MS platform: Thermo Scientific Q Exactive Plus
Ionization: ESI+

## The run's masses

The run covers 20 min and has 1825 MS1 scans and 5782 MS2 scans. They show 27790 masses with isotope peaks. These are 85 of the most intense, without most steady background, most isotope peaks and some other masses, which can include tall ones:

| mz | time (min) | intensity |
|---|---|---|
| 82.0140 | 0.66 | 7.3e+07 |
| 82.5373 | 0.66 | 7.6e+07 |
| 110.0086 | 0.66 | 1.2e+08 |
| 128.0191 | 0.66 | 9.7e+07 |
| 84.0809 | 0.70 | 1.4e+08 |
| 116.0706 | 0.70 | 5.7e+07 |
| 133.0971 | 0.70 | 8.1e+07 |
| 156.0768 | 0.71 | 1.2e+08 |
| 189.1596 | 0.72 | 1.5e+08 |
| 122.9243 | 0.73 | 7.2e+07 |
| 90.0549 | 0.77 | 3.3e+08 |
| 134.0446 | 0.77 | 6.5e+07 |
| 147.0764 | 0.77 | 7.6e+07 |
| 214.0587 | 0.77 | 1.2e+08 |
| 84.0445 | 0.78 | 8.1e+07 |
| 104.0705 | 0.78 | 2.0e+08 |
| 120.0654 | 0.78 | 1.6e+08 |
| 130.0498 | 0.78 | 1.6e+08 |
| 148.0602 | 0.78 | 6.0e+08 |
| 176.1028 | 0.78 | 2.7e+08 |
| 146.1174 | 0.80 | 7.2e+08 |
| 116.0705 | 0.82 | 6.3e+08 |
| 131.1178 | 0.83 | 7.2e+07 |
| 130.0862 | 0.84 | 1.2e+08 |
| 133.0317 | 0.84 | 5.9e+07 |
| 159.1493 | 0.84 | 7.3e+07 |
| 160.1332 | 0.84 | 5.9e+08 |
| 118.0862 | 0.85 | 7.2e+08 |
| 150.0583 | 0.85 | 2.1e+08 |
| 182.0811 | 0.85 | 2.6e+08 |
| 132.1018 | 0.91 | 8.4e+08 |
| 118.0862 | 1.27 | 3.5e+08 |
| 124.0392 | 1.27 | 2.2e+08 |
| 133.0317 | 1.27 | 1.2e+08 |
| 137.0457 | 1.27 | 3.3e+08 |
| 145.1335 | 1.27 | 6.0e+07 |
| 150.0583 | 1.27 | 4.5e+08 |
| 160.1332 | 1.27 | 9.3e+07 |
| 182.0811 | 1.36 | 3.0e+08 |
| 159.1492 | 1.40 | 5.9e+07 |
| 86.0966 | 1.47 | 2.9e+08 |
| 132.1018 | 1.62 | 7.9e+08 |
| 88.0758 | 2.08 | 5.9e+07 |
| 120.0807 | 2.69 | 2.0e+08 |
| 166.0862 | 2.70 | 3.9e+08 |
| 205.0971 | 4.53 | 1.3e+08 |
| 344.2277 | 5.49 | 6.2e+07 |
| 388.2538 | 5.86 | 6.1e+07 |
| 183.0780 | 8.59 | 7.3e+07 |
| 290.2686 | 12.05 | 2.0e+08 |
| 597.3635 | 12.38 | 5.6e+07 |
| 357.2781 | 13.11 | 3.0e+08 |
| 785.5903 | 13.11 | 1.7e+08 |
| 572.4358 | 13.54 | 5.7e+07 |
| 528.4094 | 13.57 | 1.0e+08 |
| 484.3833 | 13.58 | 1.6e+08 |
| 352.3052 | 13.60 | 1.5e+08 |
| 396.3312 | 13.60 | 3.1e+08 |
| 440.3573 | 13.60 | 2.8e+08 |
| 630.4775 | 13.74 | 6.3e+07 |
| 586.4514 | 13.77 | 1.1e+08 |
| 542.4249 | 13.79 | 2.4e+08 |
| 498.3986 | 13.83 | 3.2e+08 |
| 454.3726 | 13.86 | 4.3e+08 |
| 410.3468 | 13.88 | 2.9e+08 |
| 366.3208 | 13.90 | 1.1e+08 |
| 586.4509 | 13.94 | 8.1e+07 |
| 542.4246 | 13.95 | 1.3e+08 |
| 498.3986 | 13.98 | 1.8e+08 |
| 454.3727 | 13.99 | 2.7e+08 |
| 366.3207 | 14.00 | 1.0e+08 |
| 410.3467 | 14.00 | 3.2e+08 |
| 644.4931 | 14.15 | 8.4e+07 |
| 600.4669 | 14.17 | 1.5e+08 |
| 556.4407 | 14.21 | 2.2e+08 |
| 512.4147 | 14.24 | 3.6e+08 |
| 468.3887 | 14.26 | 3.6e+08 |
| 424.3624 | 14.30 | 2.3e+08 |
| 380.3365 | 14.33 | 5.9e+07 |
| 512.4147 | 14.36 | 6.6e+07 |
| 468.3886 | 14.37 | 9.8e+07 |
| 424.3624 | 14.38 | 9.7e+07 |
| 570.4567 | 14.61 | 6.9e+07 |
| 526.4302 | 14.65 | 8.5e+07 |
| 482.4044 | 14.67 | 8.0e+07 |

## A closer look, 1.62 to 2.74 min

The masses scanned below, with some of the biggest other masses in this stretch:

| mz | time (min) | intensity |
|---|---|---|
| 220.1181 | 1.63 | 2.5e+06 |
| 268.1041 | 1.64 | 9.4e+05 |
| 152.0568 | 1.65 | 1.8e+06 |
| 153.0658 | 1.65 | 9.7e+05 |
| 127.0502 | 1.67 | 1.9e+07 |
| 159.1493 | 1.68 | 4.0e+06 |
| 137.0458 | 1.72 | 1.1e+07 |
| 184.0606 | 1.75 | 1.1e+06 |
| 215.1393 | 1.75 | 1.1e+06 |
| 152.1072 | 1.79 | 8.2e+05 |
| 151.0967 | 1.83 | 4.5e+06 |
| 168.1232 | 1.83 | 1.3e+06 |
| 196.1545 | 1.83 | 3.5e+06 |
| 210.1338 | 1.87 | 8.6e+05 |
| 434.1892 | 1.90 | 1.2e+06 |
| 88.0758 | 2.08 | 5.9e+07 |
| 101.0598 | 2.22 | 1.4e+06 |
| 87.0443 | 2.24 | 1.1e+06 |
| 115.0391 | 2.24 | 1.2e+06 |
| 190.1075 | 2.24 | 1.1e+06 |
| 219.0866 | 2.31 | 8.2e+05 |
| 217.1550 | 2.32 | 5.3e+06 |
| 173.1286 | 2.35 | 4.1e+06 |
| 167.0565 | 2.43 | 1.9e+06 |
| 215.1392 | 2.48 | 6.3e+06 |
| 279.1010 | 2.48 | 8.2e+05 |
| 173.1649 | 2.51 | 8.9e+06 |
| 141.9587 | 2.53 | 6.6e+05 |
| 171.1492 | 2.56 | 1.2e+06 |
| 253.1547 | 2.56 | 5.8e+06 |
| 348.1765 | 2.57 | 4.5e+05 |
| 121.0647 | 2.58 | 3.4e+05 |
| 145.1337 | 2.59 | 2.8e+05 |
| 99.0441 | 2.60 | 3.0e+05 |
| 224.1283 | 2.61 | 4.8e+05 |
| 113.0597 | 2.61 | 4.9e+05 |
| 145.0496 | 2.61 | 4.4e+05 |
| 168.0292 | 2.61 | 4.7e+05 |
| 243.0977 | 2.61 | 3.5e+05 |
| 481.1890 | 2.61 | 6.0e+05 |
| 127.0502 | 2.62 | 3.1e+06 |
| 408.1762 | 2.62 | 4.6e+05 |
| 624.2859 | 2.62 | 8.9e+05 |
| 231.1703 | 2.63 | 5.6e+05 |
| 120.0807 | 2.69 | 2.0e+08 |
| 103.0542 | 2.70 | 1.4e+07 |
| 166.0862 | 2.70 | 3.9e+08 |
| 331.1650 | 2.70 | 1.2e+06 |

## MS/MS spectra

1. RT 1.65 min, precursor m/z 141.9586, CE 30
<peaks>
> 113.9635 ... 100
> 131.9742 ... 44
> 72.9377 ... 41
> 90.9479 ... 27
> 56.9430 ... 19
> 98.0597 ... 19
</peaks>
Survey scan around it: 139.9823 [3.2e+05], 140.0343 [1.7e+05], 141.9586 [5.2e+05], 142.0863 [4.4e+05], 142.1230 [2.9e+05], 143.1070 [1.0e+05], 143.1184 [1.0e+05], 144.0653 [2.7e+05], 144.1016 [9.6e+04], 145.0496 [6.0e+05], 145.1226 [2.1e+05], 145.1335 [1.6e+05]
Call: Likely inorganic or metal-containing ion. Confidence 0.80. The spectrum may be mixed.

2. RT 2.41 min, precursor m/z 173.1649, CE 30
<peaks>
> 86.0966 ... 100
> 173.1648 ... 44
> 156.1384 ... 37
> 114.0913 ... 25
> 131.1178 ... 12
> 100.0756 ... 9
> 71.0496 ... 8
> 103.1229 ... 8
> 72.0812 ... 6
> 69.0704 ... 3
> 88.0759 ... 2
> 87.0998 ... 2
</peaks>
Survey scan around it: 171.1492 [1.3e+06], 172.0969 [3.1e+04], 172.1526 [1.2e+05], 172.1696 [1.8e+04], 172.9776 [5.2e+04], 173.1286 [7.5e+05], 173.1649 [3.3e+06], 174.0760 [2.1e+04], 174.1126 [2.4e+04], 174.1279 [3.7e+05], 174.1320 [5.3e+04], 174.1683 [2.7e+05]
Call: Ion C9H21N2O+, likely [M+H]+ of C9H20N2O; structure open. Confidence 1.00. Class: Carboximidic acids and derivatives.
Candidates for C9H20N2O [M+H]+, with the chance of each: N-(5-aminopentyl)butanamide, CCCC(=O)NCCCCCN (in silico) (0.10); N-(5-aminopentyl)-2-methylpropanamide, CC(C)C(=O)NCCCCCN (0.09); other (0.81)
Peak formulas, by exact mass: 71.0496 C4H7O+; 72.0812 C4H10N+; 86.0966 C5H12N+ (loss of C4H9NO); 100.0756 C5H10NO+ (loss of C4H11N); 103.1229 C5H15N2+ (loss of C4H6O); 114.0913 C6H12NO+ (loss of C3H9N); 131.1178 C6H15N2O+ (loss of C3H6); 156.1384 C9H18NO+ (loss of NH3); 173.1648 precursor

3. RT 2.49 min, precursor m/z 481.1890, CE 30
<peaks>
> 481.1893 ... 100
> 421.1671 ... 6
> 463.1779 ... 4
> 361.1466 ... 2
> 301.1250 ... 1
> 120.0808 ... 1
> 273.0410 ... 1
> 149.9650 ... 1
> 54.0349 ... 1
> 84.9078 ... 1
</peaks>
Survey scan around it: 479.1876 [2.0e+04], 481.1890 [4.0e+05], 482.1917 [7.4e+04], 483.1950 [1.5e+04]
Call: Ion C23H28F3N4O2S+; neutral C23H27F3N4O2S, RDBE 11; structure open.
Peak formulas, by exact mass: 120.0808 C8H10N+; 273.0410 C10H8F3N4S+; 421.1671 C21H24F3N4S+ (loss of C2H4O2); 463.1779 C23H26F3N4OS+ (loss of H2O); 481.1893 precursor

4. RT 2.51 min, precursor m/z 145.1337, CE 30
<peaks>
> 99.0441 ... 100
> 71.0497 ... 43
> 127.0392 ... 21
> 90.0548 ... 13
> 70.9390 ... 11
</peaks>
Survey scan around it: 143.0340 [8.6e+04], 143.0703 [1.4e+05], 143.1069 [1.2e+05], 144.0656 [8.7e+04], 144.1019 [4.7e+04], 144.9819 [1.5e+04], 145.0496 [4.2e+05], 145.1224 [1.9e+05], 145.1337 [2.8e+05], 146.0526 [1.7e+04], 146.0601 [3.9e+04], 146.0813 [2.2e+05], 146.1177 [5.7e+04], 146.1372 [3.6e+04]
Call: Ion C7H17N2O+, likely [M+H]+ of C7H16N2O; structure open. Some main peaks are unassigned, so the spectrum may be mixed. The spectrum may be mixed.

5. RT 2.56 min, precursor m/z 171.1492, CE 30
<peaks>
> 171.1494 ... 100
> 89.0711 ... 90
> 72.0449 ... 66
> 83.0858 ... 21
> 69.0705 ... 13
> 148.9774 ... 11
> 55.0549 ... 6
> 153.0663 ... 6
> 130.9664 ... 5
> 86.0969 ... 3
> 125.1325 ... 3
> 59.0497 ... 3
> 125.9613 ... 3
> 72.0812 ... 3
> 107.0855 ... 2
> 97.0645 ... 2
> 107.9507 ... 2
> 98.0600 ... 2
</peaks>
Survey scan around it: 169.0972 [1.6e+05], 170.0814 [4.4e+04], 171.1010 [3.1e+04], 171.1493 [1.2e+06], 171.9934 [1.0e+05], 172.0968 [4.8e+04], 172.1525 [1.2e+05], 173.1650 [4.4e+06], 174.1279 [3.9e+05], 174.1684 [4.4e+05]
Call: Composition C9H19N2O+; not identified further. Confidence 1.00.
Peak formulas, by exact mass: 55.0549 C4H7+; 69.0705 C5H9+; 72.0449 C3H6NO+ (loss of C6H13N); 83.0858 C6H11+ (loss of C3H8N2O); 89.0711 C3H9N2O+ (loss of C6H10); 171.1494 precursor

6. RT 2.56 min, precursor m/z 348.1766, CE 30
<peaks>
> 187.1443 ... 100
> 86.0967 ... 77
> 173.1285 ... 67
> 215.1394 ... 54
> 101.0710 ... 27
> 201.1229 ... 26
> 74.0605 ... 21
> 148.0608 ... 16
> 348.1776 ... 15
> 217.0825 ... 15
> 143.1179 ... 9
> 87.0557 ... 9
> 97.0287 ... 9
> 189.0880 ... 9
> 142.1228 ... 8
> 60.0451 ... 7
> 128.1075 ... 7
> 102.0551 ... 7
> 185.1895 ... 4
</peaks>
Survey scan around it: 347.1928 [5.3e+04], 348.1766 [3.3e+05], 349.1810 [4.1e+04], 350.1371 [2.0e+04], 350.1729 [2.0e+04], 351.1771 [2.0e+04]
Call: Ion C14H26N3O7+, likely [M+H]+ of C14H25N3O7; structure open. Confidence 0.96. Class: Polypeptides.
Peak formulas, by exact mass: 60.0451 C2H6NO+; 74.0605 C3H8NO+; 86.0967 C5H12N+; 87.0557 C3H7N2O+; 97.0287 C5H5O2+; 101.0710 C4H9N2O+; 102.0551 C4H8NO2+; 128.1075 C7H14NO+; 142.1228 C8H16NO+; 143.1179 C7H15N2O+; 148.0608 C5H10NO4+; 173.1285 C8H17N2O2+; 185.1895 C12H25O+; 187.1443 C9H19N2O2+; 201.1229 C9H17N2O3+; 215.1394 C10H19N2O3+; 217.0825 C8H13N2O5+; 348.1776 precursor

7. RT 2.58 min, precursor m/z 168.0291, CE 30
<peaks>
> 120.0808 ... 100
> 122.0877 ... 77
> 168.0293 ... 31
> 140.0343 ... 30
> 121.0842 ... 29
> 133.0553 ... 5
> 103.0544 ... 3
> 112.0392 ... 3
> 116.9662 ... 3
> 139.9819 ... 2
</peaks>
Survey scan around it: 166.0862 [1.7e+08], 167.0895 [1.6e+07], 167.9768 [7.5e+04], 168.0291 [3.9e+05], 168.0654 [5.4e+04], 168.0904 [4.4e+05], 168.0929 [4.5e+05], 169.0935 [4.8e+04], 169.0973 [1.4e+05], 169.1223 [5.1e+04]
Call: Ion formula probably C7H6NO4+. The call may need more than this one scan. Some main peaks are unassigned, so the spectrum may be mixed. The spectrum may be mixed.

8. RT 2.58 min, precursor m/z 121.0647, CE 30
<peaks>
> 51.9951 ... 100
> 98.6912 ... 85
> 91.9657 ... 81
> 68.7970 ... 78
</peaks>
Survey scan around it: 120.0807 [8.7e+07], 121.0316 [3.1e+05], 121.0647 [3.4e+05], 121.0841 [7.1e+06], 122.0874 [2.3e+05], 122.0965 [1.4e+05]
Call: Composition C8H9O+; not identified further. Possibly formed in the source. Some main peaks are unassigned, so the spectrum may be mixed. The spectrum may be mixed.

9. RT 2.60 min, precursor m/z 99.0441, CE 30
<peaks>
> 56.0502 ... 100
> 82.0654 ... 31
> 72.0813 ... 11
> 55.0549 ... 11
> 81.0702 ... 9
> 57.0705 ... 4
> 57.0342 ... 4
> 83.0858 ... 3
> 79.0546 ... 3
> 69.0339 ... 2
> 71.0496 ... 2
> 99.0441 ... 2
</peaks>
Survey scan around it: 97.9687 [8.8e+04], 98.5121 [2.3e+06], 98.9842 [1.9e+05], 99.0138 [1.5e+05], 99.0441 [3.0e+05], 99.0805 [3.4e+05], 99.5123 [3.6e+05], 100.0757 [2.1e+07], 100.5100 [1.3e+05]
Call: Composition C5H7O2+; not identified further. Possibly formed in the source. Some main peaks are unassigned, so the spectrum may be mixed. The spectrum may be mixed.

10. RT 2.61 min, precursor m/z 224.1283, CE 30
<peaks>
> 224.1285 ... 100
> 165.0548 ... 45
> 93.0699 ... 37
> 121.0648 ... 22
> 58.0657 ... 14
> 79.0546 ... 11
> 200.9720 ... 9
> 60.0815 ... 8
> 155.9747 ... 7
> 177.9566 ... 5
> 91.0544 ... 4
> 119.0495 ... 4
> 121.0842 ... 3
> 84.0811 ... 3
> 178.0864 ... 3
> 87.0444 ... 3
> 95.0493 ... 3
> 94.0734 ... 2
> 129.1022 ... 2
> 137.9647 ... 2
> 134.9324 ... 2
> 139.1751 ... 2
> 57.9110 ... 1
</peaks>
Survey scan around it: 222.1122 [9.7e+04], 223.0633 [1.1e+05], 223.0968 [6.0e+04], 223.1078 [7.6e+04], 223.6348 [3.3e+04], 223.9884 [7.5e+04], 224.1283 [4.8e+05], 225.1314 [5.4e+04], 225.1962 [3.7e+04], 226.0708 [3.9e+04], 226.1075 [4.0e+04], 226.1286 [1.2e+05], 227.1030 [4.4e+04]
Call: Composition C12H18NO3+; not identified further. Confidence 1.00.
Peak formulas, by exact mass: 58.0657 C3H8N+; 60.0815 C3H10N+; 79.0546 C6H7+; 84.0811 C5H10N+; 87.0444 C4H7O2+; 91.0544 C7H7+; 93.0699 C7H9+; 95.0493 C6H7O+; 119.0495 C8H7O+; 121.0648 C8H9O+; 165.0548 C9H9O3+ (loss of C3H9N); 178.0864 C10H12NO2+ (loss of C2H6O); 224.1285 precursor

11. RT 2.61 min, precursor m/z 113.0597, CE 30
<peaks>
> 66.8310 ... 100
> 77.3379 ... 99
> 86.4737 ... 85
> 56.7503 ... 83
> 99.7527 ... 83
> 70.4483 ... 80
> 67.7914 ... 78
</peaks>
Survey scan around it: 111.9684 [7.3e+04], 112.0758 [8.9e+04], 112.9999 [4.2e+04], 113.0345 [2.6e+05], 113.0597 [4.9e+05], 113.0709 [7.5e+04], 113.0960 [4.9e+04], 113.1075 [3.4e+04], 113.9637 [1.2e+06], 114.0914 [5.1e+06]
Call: Ion formula probably C6H9O2+. This scan alone may not settle the call. Some main peaks are unassigned, so the spectrum may be mixed. The spectrum may be mixed.

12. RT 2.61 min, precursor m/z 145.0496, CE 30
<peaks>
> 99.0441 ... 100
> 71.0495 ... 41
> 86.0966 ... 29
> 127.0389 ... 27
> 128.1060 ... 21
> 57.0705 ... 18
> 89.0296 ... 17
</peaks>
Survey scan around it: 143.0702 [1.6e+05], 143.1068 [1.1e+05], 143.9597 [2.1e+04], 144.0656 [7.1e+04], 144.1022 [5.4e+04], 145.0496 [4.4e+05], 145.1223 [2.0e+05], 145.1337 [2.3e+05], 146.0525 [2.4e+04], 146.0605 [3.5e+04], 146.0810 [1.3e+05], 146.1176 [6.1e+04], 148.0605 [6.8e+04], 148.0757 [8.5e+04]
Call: Precursor ion composition C6H9O4+; no structure assigned.
Peak formulas, by exact mass: 57.0705 C4H9+ (loss of C2O4); 71.0495 C4H7O+ (loss of C2H2O3); 99.0441 C5H7O2+ (loss of CH2O2); 127.0389 C6H7O3+ (loss of H2O)

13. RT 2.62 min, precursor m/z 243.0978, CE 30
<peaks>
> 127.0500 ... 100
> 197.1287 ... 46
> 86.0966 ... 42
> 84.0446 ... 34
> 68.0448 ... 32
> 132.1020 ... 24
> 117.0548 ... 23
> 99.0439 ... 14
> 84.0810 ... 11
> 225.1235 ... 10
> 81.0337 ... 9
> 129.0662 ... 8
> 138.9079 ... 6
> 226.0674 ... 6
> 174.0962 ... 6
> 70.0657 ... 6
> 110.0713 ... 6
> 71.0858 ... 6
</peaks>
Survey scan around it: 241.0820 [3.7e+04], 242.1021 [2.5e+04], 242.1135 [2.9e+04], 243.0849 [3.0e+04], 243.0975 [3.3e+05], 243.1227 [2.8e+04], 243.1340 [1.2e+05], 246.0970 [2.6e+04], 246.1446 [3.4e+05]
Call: [M+H]+ of C10H14N2O5, probably Thymidine, Cc1cn(C2CC(O)C(CO)O2)c(=O)[nH]c1=O. Confidence 0.72. Class: Pyrimidine nucleosides.
Candidates for C10H14N2O5 [M+H]+, with the chance of each: Thymidine, Cc1cn(C2CC(O)C(CO)O2)c(=O)[nH]c1=O (0.72); CC=C1C(=O)NC(=O)N1C1CC(O)C(CO)O1 (0.04); other (0.24)
Peak formulas, by exact mass: 70.0657 C4H8N+; 71.0858 C5H11+; 81.0337 C5H5O+; 84.0446 C4H6NO+; 84.0810 C5H10N+; 86.0966 C5H12N+; 99.0439 C5H7O2+; 117.0548 C5H9O3+ from *C1CC(O)C(CO)O1; 127.0500 C5H7N2O2+ from *n1cc(C)c(=O)[nH]c1=O; 129.0662 C5H9N2O2+

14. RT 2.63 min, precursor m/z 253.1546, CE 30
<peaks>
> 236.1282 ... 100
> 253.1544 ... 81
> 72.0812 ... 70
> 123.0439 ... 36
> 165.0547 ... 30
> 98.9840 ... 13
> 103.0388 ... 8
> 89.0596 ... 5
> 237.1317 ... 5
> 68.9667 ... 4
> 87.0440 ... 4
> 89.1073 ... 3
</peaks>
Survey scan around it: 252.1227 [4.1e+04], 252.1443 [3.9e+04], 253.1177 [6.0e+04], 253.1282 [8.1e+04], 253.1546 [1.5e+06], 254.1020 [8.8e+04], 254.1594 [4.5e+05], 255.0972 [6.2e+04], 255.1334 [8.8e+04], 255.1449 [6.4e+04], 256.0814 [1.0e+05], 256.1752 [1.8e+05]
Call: [M+H]+ of C13H20N2O3; best candidate, uncertain: N-(4-aminobutyl)-3-(3,4-dihydroxyphenyl)propanimidic acid, NCCCCNC(=O)CCc1ccc(O)c(O)c1. Confidence 0.61. Class: Phenols.
Candidates for C13H20N2O3 [M+H]+, with the chance of each: N-(4-aminobutyl)-3-(3,4-dihydroxyphenyl)propanimidic acid, NCCCCNC(=O)CCc1ccc(O)c(O)c1 (0.61); other (0.39)
Peak formulas, by exact mass: 72.0812 C4H10N+; 103.0388 C4H7O3+; 123.0439 C7H7O2+; 165.0547 C9H9O3+ (loss of C4H12N2); 236.1282 C13H18NO3+ (loss of NH3); 253.1544 precursor

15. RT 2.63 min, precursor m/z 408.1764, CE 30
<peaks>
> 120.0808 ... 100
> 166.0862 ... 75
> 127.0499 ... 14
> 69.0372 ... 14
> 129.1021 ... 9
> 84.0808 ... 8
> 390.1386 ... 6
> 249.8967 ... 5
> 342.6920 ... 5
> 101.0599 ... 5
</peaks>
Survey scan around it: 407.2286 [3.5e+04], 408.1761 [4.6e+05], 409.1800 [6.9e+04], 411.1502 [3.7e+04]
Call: Ion C19H26N3O7+, likely [M+H]+ of C19H25N3O7; structure open. Confidence 0.75.
Peak formulas, by exact mass: 84.0808 C5H10N+; 101.0599 C5H9O2+; 120.0808 C8H10N+; 127.0499 C5H7N2O2+; 129.1021 C6H13N2O+; 166.0862 C9H12NO2+

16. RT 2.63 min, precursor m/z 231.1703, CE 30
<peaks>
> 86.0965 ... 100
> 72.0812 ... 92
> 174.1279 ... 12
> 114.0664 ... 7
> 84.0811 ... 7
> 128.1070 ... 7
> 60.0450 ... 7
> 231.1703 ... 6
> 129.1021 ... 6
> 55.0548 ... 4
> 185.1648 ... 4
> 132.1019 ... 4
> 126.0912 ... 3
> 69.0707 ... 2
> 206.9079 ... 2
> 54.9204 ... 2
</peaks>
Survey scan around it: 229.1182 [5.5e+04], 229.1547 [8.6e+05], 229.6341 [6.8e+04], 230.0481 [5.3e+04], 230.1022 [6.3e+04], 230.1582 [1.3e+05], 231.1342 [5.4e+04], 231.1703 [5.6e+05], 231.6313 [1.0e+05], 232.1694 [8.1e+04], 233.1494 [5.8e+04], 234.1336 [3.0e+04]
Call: C11H22N2O3, [M+H]+: ValylIsoleucine or an isomer (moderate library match). CCC(C)C(NC(=O)C(N)C(C)C)C(=O)O Ambiguous: Leucylvaline (CC(C)CC(N)C(=O)NC(C(=O)O)C(C)C) fits too. Compound class: Carboxylic acids and derivatives.
Peak formulas, by exact mass: 55.0548 C4H7+; 72.0812 C4H10N+; 84.0811 C5H10N+; 86.0965 C5H12N+; 129.1021 C6H13N2O+; 132.1019 C6H14NO2+ (loss of C5H9NO); 185.1648 C10H21N2O+ (loss of CH2O2); 231.1703 precursor

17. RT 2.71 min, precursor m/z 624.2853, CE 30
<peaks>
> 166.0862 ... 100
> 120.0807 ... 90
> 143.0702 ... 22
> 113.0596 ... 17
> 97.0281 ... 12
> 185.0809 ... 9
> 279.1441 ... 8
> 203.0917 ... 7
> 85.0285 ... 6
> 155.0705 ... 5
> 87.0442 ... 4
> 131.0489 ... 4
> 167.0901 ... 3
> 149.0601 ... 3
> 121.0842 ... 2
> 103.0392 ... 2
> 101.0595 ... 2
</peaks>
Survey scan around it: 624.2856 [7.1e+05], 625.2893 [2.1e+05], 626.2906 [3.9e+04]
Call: Candidate ion formulas, none certain: C27H46NO15+, score 0.87. The first would be C27H42O15 as [M+NH4]+. If C27H46NO15+: assigned ions: 279.1441 C12H23O7+, 203.0917 C9H15O5+, 185.0809 C9H13O4+, 166.0862 C9H12NO2+, 155.0705 C8H11O3+, 143.0702 C7H11O3+, 113.0596 C6H9O2+, 97.0281 C5H5O2+, 87.0442 C4H7O2+, 85.0285 C4H5O2+.

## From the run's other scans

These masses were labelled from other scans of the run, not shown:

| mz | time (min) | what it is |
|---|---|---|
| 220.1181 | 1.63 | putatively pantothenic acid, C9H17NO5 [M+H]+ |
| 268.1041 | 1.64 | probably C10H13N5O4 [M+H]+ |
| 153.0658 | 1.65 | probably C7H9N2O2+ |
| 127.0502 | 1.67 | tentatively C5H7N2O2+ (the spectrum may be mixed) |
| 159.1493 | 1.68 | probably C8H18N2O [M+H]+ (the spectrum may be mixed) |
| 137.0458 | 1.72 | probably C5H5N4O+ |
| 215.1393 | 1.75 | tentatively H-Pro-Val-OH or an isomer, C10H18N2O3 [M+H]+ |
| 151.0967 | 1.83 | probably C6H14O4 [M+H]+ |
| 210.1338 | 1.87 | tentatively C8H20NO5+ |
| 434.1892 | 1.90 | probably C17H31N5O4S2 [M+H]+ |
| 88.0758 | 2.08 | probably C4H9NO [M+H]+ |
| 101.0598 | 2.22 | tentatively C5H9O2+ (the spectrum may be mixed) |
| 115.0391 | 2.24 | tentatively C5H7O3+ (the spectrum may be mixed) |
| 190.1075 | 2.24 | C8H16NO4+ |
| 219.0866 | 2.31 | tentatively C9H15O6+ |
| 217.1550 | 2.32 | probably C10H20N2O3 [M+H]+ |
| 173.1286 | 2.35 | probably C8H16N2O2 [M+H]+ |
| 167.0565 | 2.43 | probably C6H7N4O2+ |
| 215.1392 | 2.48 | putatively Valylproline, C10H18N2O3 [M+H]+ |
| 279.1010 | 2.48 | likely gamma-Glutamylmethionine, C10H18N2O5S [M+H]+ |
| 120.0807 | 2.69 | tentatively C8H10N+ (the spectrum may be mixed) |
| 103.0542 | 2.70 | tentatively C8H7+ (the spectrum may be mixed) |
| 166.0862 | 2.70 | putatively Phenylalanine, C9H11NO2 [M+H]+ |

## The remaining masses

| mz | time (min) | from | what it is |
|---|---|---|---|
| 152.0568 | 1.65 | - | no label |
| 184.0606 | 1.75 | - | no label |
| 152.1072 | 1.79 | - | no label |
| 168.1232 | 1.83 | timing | probably [M+NH4]+ of the molecule that gives 151.0967 (C6H14O4) |
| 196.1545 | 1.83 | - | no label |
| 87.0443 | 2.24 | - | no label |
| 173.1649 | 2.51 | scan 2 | probably C9H20N2O [M+H]+ |
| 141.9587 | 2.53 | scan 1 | probably an inorganic or metal-containing ion |
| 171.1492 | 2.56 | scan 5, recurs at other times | C9H19N2O+ (perhaps background, or a peak's tail) |
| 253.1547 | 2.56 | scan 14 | tentatively N-(4-aminobutyl)-3-(3,4-dihydroxyphenyl)propanimidic acid, C13H20N2O3 [M+H]+ |
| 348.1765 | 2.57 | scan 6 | probably C14H25N3O7 [M+H]+ |
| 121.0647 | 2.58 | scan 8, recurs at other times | probably C8H9O+ (the spectrum may be mixed) (perhaps background, or a peak's tail) |
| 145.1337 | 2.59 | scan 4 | probably C7H16N2O [M+H]+ (the spectrum may be mixed) |
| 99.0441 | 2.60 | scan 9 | probably C5H7O2+ (the spectrum may be mixed) |
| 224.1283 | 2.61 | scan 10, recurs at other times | C12H18NO3+ (perhaps background, or a peak's tail) |
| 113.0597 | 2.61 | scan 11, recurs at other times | tentatively C6H9O2+ (the spectrum may be mixed) (perhaps background, or a peak's tail) |
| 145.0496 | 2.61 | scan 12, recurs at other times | C6H9O4+ (perhaps background, or a peak's tail) |
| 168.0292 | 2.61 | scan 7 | tentatively C7H6NO4+ (the spectrum may be mixed) |
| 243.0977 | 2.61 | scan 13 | likely Thymidine, C10H14N2O5 [M+H]+ |
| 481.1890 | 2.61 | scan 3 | C23H28F3N4O2S+ |
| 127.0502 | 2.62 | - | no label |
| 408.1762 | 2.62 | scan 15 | probably C19H25N3O7 [M+H]+ |
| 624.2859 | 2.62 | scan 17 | no label |
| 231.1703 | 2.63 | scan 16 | tentatively ValylIsoleucine or an isomer, C11H22N2O3 [M+H]+ |
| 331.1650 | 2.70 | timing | probably [2M+H]+ of the molecule that gives 166.0862 (putatively Phenylalanine) |

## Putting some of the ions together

- At 1.83 min, 2 masses probably come from one molecule, C6H14O4: 151.0967 [M+H]+ and 168.1232 [M+NH4]+.
- At 2.70 min, 2 masses probably come from one molecule, putatively Phenylalanine (C9H11NO2): 166.0862 [M+H]+ and 331.1650 [2M+H]+.